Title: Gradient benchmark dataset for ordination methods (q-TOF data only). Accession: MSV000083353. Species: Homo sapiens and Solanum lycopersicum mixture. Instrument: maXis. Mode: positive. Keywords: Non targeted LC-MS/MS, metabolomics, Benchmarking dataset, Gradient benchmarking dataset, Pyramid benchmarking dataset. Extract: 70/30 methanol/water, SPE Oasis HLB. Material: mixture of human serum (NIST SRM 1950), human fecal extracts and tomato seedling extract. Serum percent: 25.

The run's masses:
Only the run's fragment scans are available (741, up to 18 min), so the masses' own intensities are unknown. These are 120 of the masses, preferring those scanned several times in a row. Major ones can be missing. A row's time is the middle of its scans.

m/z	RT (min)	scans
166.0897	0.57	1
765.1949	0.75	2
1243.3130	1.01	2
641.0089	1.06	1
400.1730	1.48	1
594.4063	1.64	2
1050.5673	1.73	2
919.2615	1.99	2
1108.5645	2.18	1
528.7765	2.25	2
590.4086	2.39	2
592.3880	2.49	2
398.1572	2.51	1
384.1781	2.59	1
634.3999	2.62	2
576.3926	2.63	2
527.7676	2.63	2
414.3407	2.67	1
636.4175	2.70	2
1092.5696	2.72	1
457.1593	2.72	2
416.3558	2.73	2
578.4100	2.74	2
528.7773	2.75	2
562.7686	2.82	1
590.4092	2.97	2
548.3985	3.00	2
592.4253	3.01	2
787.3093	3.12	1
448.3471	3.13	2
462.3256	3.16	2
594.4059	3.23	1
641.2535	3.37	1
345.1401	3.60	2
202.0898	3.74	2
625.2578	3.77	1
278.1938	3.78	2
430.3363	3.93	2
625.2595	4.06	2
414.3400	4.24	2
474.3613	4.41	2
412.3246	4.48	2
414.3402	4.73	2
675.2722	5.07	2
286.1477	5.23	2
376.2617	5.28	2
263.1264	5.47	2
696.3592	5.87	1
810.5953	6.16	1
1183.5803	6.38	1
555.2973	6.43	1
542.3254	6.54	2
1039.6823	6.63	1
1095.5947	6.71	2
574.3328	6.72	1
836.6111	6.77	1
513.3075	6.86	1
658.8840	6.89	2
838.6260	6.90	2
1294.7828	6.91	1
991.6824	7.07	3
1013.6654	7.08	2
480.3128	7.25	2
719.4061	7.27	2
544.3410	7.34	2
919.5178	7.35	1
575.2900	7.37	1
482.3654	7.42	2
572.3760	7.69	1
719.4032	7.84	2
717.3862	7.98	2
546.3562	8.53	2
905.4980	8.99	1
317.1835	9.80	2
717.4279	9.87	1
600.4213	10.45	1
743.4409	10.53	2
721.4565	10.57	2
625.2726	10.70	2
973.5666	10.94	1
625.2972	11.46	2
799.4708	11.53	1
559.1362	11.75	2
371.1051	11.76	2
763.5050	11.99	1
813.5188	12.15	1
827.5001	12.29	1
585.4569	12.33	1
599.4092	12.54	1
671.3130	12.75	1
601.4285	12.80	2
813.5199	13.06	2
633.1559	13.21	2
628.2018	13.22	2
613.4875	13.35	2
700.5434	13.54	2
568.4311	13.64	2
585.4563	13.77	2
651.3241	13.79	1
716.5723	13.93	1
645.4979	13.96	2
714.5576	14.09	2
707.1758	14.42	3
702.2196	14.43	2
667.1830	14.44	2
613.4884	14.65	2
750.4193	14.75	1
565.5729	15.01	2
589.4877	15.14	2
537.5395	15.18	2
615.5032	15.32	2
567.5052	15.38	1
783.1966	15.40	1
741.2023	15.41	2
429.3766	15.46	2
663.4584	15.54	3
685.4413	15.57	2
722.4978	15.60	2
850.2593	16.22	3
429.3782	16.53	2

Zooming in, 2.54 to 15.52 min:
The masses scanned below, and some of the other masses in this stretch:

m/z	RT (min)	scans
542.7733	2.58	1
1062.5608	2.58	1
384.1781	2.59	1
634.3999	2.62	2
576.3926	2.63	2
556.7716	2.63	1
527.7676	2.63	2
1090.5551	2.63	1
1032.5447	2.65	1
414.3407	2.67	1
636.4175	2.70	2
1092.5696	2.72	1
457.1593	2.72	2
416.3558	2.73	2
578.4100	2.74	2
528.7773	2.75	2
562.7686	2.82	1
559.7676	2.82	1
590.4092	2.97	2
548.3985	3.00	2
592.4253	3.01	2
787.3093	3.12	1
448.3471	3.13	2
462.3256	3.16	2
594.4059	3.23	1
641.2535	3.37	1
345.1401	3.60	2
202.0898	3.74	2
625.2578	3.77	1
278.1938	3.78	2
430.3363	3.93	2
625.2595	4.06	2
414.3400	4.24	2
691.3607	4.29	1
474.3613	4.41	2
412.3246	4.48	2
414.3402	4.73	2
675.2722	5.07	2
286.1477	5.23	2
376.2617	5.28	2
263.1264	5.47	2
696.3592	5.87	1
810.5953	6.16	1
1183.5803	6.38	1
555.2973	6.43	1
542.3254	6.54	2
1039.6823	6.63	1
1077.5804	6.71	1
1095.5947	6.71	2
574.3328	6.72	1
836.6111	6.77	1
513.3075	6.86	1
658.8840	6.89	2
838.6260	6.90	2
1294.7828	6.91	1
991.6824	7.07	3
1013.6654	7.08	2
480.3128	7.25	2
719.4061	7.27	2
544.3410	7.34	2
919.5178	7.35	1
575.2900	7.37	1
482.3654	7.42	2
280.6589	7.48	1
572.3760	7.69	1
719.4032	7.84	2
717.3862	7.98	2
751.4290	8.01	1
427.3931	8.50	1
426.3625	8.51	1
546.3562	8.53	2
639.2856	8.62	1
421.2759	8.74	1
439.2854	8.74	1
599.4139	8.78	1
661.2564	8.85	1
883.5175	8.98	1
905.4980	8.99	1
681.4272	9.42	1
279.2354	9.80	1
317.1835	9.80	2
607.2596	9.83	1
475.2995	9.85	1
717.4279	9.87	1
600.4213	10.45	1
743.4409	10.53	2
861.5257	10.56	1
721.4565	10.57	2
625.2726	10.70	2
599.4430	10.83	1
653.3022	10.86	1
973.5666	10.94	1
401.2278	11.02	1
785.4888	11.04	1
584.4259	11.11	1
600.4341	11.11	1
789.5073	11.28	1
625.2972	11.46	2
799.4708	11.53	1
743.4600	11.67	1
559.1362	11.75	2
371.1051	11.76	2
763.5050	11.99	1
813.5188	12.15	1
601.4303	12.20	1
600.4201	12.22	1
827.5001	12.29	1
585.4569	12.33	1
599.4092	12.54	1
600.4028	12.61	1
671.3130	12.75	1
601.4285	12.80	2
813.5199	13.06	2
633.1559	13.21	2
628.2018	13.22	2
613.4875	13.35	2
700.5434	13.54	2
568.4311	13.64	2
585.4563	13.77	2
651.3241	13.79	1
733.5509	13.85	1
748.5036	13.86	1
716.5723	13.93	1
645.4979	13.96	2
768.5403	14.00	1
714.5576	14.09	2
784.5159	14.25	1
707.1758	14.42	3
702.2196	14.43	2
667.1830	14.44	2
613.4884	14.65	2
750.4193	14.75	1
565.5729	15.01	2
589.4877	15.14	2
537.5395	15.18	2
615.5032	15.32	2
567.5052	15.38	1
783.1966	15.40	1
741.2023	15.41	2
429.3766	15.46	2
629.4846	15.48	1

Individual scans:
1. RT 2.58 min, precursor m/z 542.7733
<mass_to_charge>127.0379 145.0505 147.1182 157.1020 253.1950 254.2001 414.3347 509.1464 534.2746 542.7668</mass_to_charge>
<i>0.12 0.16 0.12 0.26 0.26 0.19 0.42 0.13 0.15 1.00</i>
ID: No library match. No confident formula. By mass alone: 157.1020 C12H13+, 147.1182 C11H15+.

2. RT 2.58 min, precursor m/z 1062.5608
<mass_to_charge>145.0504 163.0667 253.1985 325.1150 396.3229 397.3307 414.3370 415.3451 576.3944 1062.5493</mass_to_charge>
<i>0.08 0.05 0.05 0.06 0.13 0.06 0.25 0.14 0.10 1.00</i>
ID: Ion formula C51H84NO22+; adduct and structure open. This scan alone may not settle the call. Estimated probability 0.93.
Peaks:
  145.0504 = C6H9O4+
  325.1150 = C12H21O10+
  415.3451 = C24H47O5+
  1062.5493 = C51H84NO22+ (precursor)

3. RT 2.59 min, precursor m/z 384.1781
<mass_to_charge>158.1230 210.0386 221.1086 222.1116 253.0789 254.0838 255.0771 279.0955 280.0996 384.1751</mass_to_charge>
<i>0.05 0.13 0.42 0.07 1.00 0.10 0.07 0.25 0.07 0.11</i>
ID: Best ion formula, uncertain: C21H26N3O2S+. This scan alone may not settle the call.

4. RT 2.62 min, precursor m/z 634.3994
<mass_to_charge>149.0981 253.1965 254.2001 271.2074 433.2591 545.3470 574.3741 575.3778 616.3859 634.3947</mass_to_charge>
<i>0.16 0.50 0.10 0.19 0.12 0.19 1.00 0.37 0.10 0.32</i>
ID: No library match. No confident formula.

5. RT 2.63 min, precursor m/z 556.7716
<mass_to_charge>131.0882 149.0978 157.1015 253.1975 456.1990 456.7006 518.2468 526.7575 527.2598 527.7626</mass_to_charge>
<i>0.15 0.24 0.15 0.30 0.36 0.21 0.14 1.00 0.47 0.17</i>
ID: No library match. No confident formula. By mass alone: 157.1015 C12H13+, 149.0978 C10H13O+.

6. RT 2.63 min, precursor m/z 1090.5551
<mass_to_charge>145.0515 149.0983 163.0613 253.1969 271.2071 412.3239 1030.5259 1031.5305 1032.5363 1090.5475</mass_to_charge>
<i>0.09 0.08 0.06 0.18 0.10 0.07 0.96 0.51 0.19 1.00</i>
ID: C52H84NO23+; most likely C52H83NO23 as [M+H]+. No structure assigned. Estimated probability 0.82.
Peaks:
  145.0515 = C6H9O4+
  163.0613 = C6H11O5+
  253.1969 = C19H25+
  271.2071 = C19H27O+
  412.3239 = C27H42NO2+
  1030.5259 = C50H80NO21+ (C2H4O2 lost)
  1031.5305 = C50H81NO21+•
  1090.5475 = C52H84NO23+ (precursor)
Possible structures for C52H83NO23 [M+H]+ (probability):
  CC(=O)OC1CC(C)CNC12OC1CC3C4CC=C5CC(OC6OC(CO)C(OC7OC(CO)C(O)C(OC8OCC(O)C(O)C8O)C7OC7OC(CO)C(O)C(O)C7O)C(O)C6O)CCC5(C)C4CCC3(C)C1C2C (in silico) (0.20)
  not listed (0.80)

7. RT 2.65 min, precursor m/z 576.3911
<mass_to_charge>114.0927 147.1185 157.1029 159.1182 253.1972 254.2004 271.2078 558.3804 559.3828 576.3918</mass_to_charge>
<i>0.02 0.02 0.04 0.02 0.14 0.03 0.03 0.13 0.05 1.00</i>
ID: [M+H]+ of C33H53NO7; a weak lead is 3beta-{O-glucopyranosyloxy}-22alphaN-spirosol-5-ene, CC1CCC2(NC1)OC1CC3C4CC=C5CC(OC6OC(CO)C(O)C(O)C6O)CCC5(C)C4CCC3(C)C1C2C or something close to it. Estimated probability 0.57. Class: Steroids and steroid derivatives.
Peaks:
  114.0927 = C6H12NO+
  147.1185 = C11H15+
  157.1029 = C12H13+
  159.1182 = C12H15+
  253.1972 = C19H25+
  271.2078 = C19H27O+
  558.3804 = C33H52NO6+ (H2O lost)
  576.3918 = C33H54NO7+ (precursor)

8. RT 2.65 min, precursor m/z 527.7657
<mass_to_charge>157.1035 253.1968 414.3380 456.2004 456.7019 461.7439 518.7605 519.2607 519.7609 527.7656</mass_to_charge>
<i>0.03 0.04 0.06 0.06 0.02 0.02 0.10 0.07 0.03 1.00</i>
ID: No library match. No confident formula.

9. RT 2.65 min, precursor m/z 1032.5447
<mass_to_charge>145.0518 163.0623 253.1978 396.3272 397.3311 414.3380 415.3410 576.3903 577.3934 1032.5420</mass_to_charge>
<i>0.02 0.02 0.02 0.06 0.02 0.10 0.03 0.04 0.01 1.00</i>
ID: C50H82NO21+; most likely C50H81NO21 as [M+H]+. No structure assigned. Estimated probability 0.91. Class: Steroids and steroid derivatives.
Peaks:
  253.1978 = C19H25+
  396.3272 = C27H42NO+
  414.3380 = C27H44NO2+
  1032.5420 = C50H82NO21+ (precursor)
Possible structures for C50H81NO21 [M+H]+ (probability):
  Dehydrotomatine, CC1CCC2(NC1)OC1CC3C4CC=C5CC(OC6OC(CO)C(OC7OC(CO)C(O)C(OC8OCC(O)C(O)C8O)C7OC7OC(CO)C(O)C(O)C7O)C(O)C6O)CCC5(C)C4CCC3(C)C1C2C (0.29)
  CC1CCC2(C)C(=NC1)OC1CC3C4CCC5CC(OC6OC(CO)C(OC7OC(CO)C(O)C(OC8OCC(O)C(O)C8O)C7OC7OC(CO)C(O)C(O)C7O)C(O)C6O)CCC5(C)C4CCC3(C)C12 (0.09)
  CC1CC(O)C2C(C)C3C(CC4C5CC=C6CC(OC7OC(CO)C(OC8OC(CO)C(O)C(OC9OCC(O)C(O)C9O)C8OC8OC(CO)C(O)C(O)C8O)C(O)C7O)CCC6(C)C5CCC43C)N2C1 (0.06)
  not listed (0.56)

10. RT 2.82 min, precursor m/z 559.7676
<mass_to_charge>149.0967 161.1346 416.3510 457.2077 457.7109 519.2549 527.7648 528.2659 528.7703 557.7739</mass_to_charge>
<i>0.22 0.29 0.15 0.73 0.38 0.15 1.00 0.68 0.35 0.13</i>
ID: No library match. No confident formula.

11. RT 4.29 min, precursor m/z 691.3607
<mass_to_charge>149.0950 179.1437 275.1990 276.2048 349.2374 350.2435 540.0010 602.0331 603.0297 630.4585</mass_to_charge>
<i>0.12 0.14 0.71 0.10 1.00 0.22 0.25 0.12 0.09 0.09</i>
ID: Best ion formula, uncertain: C33H55O15+. The call may need more than this one scan.

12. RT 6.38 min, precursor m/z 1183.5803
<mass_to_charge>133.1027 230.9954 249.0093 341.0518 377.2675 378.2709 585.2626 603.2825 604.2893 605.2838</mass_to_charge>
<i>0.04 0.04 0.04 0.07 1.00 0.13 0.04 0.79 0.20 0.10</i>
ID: Ion formula C54H96NaO22S2+; adduct and structure open. This ion alone may not settle the call.

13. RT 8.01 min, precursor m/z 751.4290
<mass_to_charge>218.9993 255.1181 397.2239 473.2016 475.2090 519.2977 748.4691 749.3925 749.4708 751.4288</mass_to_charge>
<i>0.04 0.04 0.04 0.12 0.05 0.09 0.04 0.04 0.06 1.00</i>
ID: Best ion formula, uncertain: C38H64NaO13+. Estimated probability 0.55.
Peaks:
  255.1181 = C20H15+
  473.2016 = C20H34NaO11+
  751.4288 = C38H64NaO13+ (precursor)

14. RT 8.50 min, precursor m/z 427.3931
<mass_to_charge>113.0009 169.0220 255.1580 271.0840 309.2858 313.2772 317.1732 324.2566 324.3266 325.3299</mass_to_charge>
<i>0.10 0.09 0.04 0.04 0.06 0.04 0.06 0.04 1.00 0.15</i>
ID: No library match. Formula candidates: C25H51N2O3+, score 0.37.

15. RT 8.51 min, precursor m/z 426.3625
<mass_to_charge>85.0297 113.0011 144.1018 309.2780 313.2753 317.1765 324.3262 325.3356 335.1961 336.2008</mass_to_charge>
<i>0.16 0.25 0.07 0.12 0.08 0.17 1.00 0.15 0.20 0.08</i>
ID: Ion formula C25H48NO4+; adduct and structure open. This scan alone may not settle the call.

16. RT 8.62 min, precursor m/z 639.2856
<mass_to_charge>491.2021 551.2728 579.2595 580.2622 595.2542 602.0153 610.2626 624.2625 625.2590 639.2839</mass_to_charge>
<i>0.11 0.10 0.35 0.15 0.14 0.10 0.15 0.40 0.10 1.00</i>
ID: Best ion formula, uncertain: C36H39N4O7+. Estimated probability 0.53.
Peaks:
  551.2728 = C35H37NO5+•
  624.2625 = C35H36N4O7+•
  639.2839 = C36H39N4O7+ (precursor)

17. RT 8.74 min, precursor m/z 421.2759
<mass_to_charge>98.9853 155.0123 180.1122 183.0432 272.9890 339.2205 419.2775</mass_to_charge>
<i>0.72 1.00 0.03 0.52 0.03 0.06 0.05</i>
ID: Best ion formula, uncertain: C21H42O6P+. Estimated probability 0.58.
Peaks:
  98.9853 = H4O4P+
  155.0123 = C3H8O5P+
  183.0432 = C5H12O5P+

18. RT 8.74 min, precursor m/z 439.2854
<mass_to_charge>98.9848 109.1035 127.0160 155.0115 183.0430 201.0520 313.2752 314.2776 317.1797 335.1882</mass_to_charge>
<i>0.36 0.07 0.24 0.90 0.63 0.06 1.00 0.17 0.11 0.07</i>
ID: [M+H]+ of C21H43O7P; a weak lead is CCCCCCCCCCCCCCCC(=O)OCC(O)COP(=O)(O)OCC or something close to it. Estimated probability 0.53. Class: Glycerophospholipids.
Peaks:
  98.9848 = H4O4P+
  127.0160 = C2H8O4P+
  155.0115 = C3H8O5P+
  183.0430 = C5H12O5P+
  313.2752 = C19H37O3+
Possible structures for C21H43O7P [M+H]+ (probability):
  CCCCCCCCCCCCCCCC(=O)OCC(O)COP(=O)(O)OCC (0.40)
  CCCCCCCCCCCCCCCC(=O)OCC(O)COP(=O)(OC)OC (0.07)
  not listed (0.53)

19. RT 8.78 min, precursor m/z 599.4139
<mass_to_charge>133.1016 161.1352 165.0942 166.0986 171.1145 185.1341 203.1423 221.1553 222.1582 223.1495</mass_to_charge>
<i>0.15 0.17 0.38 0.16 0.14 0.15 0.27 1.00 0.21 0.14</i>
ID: Best ion formula, uncertain: C40H55O4+. Estimated probability 0.75. Class: Prenol lipids. This scan alone may not settle the call.
Peaks:
  133.1016 = C10H13+
  185.1341 = C14H17+
  221.1553 = C14H21O2+
  223.1495 = C17H19+

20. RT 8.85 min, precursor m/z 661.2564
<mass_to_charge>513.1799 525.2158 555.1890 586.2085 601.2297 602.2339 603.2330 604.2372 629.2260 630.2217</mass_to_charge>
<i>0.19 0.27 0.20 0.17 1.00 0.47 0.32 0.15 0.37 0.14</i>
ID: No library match. No confident formula.

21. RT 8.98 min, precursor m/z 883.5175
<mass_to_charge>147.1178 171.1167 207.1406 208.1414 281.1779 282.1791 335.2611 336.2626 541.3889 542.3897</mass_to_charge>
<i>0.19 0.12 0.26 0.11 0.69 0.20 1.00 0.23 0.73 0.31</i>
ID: Best ion formula, uncertain: C46H75O16+. This ion alone may not settle the call.

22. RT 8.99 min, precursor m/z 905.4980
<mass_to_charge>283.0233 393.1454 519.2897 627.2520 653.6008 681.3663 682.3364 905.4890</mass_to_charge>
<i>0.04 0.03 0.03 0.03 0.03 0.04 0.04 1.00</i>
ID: Best ion formula, uncertain: C46H74NaO16+. This scan alone may not settle the call.

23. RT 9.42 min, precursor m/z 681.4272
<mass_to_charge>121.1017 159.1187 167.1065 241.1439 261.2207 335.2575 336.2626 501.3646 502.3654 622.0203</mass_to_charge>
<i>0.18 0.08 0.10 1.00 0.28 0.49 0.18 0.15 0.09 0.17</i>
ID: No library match. No confident formula. By mass alone: 159.1187 C12H15+, 121.1017 C9H13+.

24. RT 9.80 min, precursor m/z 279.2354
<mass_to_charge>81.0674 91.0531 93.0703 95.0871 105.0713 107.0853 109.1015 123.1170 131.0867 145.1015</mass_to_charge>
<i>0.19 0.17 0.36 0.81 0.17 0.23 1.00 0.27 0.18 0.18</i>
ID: Likely the lipid FA 18:3 (C18H30O2, [M+H]+). Estimated probability 0.79.
Peaks:
  93.0703 = C7H9+
  95.0871 = C7H11+
  105.0713 = C8H9+
  107.0853 = C8H11+
  109.1015 = C8H13+
  123.1170 = C9H15+
  131.0867 = C10H11+
  145.1015 = C11H13+

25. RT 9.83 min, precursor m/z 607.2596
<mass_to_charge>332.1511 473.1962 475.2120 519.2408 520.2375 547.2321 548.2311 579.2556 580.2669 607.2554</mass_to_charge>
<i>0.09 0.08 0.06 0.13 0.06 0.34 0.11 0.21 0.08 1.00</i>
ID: Best ion formula, uncertain: C35H35N4O6+. Estimated probability 0.51.
Peaks:
  332.1511 = C18H22NO5+
  473.1962 = C29H29O6+
  475.2120 = C29H31O6+
  519.2408 = C32H31N4O3+ (C3H4O3 lost)
  548.2311 = C34H32N2O5+•
  607.2554 = C35H35N4O6+ (precursor)

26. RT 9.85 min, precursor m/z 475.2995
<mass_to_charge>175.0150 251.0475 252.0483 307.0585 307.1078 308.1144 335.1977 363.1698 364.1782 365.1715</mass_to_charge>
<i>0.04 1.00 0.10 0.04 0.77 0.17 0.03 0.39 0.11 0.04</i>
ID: Ion formula C28H44O4P+; adduct and structure open. This scan alone may not settle the call.

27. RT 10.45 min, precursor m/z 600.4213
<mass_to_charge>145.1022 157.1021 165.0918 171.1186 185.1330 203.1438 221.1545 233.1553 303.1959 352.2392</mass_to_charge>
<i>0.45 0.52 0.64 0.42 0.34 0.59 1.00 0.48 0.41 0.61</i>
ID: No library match. No confident formula. By mass alone: 171.1186 C13H15+, 157.1021 C12H13+, 145.1022 C11H13+.

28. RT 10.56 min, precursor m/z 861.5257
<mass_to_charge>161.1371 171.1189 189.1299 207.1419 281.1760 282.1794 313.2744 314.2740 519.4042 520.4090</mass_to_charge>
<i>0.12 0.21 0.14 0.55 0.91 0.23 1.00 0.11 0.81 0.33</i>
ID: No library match. No confident formula. By mass alone: 171.1189 C13H15+.

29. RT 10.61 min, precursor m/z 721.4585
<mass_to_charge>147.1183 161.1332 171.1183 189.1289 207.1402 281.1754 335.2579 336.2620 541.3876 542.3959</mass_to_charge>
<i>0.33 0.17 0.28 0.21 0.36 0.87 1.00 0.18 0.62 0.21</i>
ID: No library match. No confident formula. By mass alone: 171.1183 C13H15+, 161.1332 C12H17+, 147.1183 C11H15+.

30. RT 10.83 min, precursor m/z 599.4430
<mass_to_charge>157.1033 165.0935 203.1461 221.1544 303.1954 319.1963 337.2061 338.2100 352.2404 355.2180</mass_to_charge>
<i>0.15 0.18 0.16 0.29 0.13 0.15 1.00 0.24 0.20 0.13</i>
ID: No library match. No confident formula.

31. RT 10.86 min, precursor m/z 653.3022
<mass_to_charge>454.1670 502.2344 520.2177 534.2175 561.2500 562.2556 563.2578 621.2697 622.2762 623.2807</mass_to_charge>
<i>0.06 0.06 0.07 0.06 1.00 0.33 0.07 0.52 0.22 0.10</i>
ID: C37H41N4O7+; most likely C37H40N4O7 as [M+H]+. No structure assigned.

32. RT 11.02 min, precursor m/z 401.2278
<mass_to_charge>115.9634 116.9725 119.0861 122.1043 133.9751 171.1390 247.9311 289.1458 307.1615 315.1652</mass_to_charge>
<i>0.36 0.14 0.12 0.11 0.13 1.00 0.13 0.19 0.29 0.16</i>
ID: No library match. No confident formula. By mass alone: 119.0861 C9H11+.

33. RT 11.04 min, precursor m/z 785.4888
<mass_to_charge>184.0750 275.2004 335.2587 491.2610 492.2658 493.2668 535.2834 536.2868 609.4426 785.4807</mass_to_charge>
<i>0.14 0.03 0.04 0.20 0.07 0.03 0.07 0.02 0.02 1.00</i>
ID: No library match. No confident formula.

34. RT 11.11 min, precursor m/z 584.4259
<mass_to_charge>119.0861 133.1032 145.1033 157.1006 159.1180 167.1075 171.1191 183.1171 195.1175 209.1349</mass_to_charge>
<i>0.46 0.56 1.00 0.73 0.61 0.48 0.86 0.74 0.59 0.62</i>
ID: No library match. No confident formula. By mass alone: 159.1180 C12H15+, 119.0861 C9H11+.

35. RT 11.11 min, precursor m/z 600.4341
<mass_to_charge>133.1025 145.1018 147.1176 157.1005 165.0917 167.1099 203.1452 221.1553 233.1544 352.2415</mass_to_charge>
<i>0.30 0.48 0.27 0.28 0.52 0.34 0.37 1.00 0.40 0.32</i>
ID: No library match. No confident formula. By mass alone: 147.1176 C11H15+, 145.1018 C11H13+, 133.1025 C10H13+.

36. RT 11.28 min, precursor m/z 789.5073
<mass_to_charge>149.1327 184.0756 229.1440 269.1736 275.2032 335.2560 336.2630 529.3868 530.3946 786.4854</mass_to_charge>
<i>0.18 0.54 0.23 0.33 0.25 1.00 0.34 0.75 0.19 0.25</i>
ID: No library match. No confident formula. By mass alone: 149.1327 C11H17+.

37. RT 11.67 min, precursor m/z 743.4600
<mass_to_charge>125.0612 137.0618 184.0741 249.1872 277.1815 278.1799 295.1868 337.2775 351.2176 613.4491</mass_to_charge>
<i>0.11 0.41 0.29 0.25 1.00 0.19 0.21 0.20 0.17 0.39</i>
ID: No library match. No confident formula. By mass alone: 125.0612 C7H9O2+.

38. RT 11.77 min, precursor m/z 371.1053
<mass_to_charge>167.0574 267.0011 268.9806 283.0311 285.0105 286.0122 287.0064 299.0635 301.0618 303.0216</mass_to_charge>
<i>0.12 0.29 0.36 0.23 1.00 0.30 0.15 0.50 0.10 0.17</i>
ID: Likely siloxane background ion. Estimated probability 0.95.

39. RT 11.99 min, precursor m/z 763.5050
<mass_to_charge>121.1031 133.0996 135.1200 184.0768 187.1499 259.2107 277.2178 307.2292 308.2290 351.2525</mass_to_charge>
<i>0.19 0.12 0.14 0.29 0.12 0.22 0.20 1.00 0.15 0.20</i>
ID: Best ion formula, uncertain: C43H71O11+.

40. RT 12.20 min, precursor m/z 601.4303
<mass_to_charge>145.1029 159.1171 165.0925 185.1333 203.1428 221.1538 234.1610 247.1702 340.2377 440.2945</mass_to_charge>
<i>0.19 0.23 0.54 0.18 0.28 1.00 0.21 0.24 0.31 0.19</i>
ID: Best ion formula, uncertain: C40H57O4+. Estimated probability 0.79.
Peaks:
  145.1029 = C11H13+
  159.1171 = C12H15+
  165.0925 = C10H13O2+
  185.1333 = C14H17+
  221.1538 = C14H21O2+
  247.1702 = C16H23O2+
  440.2945 = C28H40O4+•

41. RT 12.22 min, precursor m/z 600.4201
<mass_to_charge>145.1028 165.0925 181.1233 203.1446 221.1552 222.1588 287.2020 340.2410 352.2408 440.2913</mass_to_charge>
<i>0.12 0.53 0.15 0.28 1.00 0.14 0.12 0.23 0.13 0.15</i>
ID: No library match. No confident formula. By mass alone: 145.1028 C11H13+.

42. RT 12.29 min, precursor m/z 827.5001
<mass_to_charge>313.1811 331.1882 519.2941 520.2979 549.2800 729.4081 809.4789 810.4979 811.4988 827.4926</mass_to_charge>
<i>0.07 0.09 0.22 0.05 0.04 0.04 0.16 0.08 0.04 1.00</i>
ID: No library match. No confident formula.

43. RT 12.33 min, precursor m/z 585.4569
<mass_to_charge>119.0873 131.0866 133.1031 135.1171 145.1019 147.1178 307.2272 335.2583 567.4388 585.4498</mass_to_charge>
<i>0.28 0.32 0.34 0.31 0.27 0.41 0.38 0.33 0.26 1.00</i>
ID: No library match. No confident formula. By mass alone: 147.1178 C11H15+, 145.1019 C11H13+, 135.1171 C10H15+, 131.0866 C10H11+.

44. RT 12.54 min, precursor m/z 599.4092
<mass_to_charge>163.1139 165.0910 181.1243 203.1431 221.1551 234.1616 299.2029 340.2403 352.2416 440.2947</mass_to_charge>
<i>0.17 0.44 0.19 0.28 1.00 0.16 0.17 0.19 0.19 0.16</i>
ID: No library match. No confident formula.

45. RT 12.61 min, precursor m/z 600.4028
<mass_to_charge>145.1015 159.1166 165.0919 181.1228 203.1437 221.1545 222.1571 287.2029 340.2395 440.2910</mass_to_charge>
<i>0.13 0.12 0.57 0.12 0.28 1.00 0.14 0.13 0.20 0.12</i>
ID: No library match. No confident formula. By mass alone: 145.1015 C11H13+.

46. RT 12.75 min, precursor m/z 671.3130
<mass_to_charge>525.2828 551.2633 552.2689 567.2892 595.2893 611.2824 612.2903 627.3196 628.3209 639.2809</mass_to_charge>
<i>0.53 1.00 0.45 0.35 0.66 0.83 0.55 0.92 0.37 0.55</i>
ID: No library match. No confident formula. Precursor loses CO2 to 627.3196.

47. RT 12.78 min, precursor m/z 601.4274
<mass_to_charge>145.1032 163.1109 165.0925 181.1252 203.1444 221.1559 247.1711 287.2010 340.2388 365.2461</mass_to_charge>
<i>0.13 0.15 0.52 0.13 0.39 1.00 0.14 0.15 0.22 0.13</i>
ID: Best ion formula, uncertain: C40H57O4+. Estimated probability 0.79.
Peaks:
  165.0925 = C10H13O2+
  203.1444 = C14H19O+
  221.1559 = C14H21O2+
  247.1711 = C16H23O2+
  287.2010 = C19H27O2+

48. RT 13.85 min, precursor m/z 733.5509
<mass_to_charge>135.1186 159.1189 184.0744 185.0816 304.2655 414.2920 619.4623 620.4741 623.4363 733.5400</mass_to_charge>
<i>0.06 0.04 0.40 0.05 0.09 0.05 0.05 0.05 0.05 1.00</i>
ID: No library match. No confident formula. By mass alone: 135.1186 C10H15+.

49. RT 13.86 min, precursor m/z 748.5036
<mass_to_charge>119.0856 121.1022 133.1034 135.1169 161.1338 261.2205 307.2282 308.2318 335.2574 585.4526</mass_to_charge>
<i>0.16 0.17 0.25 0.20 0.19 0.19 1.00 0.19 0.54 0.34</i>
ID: Best ion formula, uncertain: C42H70NO10+. Estimated probability 0.76.
Peaks:
  119.0856 = C9H11+
  121.1022 = C9H13+
  135.1169 = C10H15+
  161.1338 = C12H17+
  307.2282 = C19H31O3+
  585.4526 = C37H61O5+

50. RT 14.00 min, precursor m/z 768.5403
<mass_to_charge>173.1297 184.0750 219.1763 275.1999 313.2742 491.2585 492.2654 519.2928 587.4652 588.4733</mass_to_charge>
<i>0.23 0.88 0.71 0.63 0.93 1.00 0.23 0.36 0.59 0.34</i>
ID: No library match. No confident formula. Precursor loses C6H12O6 to 588.4733.

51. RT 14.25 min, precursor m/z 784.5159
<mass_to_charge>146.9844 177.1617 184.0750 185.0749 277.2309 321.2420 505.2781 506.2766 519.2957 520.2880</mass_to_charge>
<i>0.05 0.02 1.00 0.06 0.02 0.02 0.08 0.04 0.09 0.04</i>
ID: Tentatively the lipid PC 34:5;O2 (C42H74NO10P, [M+H]+). Estimated probability 0.70.
Peaks:
  146.9844 = C4H4O4P+
  184.0750 = C5H15NO4P+

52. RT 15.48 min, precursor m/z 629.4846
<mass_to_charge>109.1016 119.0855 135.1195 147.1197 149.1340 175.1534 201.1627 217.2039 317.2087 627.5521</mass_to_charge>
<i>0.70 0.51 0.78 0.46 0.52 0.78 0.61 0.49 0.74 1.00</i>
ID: Best ion formula, uncertain: C39H65O6+.

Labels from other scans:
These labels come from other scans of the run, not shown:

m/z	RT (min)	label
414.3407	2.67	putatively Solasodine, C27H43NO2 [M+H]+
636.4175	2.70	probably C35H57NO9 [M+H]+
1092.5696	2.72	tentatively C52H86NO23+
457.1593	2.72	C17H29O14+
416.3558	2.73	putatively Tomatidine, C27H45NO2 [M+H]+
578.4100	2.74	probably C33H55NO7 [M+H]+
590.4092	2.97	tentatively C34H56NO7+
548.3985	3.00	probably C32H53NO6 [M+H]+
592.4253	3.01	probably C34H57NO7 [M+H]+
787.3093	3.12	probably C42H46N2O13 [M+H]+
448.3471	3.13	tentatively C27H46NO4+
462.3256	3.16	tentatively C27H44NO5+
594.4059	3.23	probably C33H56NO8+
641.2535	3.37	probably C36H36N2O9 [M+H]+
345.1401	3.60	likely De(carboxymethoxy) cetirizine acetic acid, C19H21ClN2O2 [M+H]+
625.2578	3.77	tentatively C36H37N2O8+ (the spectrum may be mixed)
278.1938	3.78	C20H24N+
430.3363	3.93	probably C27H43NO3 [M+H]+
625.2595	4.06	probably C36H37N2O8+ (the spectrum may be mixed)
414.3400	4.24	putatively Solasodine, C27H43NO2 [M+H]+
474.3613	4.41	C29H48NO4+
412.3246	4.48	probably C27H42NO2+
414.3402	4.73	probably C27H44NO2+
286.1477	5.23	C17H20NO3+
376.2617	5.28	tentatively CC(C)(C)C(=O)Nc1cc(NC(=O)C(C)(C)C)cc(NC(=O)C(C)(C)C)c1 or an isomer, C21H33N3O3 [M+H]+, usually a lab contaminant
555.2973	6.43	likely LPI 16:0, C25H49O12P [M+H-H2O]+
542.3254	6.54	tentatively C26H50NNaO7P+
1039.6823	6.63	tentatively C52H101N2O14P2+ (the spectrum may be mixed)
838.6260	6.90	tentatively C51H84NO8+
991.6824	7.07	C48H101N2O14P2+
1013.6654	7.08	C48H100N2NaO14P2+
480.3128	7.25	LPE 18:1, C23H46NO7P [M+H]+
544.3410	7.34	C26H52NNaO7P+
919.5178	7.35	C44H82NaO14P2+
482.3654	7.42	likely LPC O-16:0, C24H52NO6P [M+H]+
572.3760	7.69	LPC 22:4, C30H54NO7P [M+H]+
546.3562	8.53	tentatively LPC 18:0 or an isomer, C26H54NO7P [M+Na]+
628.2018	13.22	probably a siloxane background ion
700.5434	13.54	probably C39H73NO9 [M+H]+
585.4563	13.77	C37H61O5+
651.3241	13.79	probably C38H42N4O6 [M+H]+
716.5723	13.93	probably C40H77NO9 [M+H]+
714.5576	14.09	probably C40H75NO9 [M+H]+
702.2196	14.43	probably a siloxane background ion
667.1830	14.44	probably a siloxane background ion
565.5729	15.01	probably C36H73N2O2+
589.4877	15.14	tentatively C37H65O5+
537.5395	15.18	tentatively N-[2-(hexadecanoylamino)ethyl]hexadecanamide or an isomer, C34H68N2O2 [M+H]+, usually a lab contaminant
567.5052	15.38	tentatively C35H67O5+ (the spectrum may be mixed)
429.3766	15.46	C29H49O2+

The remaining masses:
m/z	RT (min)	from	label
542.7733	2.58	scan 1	unassigned
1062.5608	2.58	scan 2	probably C51H84NO22+
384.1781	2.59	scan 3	tentatively C21H26N3O2S+
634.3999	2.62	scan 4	unassigned
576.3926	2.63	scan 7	tentatively 3beta-{O-glucopyranosyloxy}-22alphaN-spirosol-5-ene or an isomer, C33H53NO7 [M+H]+
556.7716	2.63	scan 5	unassigned
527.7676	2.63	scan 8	unassigned
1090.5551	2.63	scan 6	probably C52H83NO23 [M+H]+
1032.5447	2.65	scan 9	probably C50H81NO21 [M+H]+
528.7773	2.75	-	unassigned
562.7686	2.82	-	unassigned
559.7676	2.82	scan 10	unassigned
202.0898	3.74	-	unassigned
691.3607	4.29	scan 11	tentatively C33H55O15+
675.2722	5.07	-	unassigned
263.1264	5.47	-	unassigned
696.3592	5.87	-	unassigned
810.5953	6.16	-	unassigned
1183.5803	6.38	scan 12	probably C54H96NaO22S2+
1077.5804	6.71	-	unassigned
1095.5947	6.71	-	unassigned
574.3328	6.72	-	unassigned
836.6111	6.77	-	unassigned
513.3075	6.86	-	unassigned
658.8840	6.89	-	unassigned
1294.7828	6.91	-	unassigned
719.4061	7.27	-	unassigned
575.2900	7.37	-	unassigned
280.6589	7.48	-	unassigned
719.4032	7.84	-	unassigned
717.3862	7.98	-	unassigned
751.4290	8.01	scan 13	tentatively C38H64NaO13+
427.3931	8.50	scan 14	unassigned
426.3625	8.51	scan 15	probably C25H48NO4+
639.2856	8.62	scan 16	tentatively C36H39N4O7+
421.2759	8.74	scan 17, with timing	probably [M+H-H2O]+ of the molecule that gives 439.2854 (tentatively CCCCCCCCCCCCCCCC(=O)OCC(O)COP(=O)(O)OCC or an isomer)
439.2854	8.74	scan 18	tentatively CCCCCCCCCCCCCCCC(=O)OCC(O)COP(=O)(O)OCC or an isomer, C21H43O7P [M+H]+
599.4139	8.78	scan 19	tentatively C40H55O4+
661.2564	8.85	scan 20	unassigned
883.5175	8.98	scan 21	tentatively C46H75O16+
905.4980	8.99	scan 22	tentatively C46H74NaO16+
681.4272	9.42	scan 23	unassigned
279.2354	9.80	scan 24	likely FA 18:3, C18H30O2 [M+H]+
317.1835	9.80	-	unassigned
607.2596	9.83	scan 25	tentatively C35H35N4O6+
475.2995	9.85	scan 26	probably C28H44O4P+
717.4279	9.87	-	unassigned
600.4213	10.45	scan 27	unassigned
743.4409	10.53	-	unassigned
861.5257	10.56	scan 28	unassigned
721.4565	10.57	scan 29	unassigned
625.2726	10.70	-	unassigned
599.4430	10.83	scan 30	unassigned
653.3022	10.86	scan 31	probably C37H40N4O7 [M+H]+
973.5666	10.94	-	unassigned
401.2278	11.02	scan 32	unassigned
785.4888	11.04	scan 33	unassigned
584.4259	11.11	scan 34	unassigned
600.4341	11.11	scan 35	unassigned
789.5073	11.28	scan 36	unassigned
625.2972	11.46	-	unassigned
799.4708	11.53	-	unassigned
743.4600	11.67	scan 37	unassigned
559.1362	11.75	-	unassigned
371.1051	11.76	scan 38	probably a siloxane background ion
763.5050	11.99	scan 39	tentatively C43H71O11+
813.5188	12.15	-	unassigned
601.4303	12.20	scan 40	tentatively C40H57O4+
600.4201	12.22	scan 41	unassigned
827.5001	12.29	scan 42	unassigned
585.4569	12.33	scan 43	unassigned
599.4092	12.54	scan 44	unassigned
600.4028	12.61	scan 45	unassigned
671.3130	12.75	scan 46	unassigned
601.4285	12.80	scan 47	tentatively C40H57O4+
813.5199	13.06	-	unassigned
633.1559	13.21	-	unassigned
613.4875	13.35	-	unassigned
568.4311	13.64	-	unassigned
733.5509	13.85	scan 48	unassigned
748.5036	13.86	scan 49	tentatively C42H70NO10+
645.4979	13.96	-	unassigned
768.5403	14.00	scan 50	unassigned
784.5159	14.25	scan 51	tentatively PC 34:5;O2, C42H74NO10P [M+H]+
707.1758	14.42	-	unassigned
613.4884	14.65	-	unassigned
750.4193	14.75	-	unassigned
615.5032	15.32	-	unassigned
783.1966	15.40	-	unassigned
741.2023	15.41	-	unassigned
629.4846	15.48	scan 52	tentatively C39H65O6+

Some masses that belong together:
- At 8.74 min, 2 masses probably come from one molecule, tentatively CCCCCCCCCCCCCCCC(=O)OCC(O)COP(=O)(O)OCC or an isomer (C21H43O7P): 439.2854 [M+H]+ and 421.2759 [M+H-H2O]+.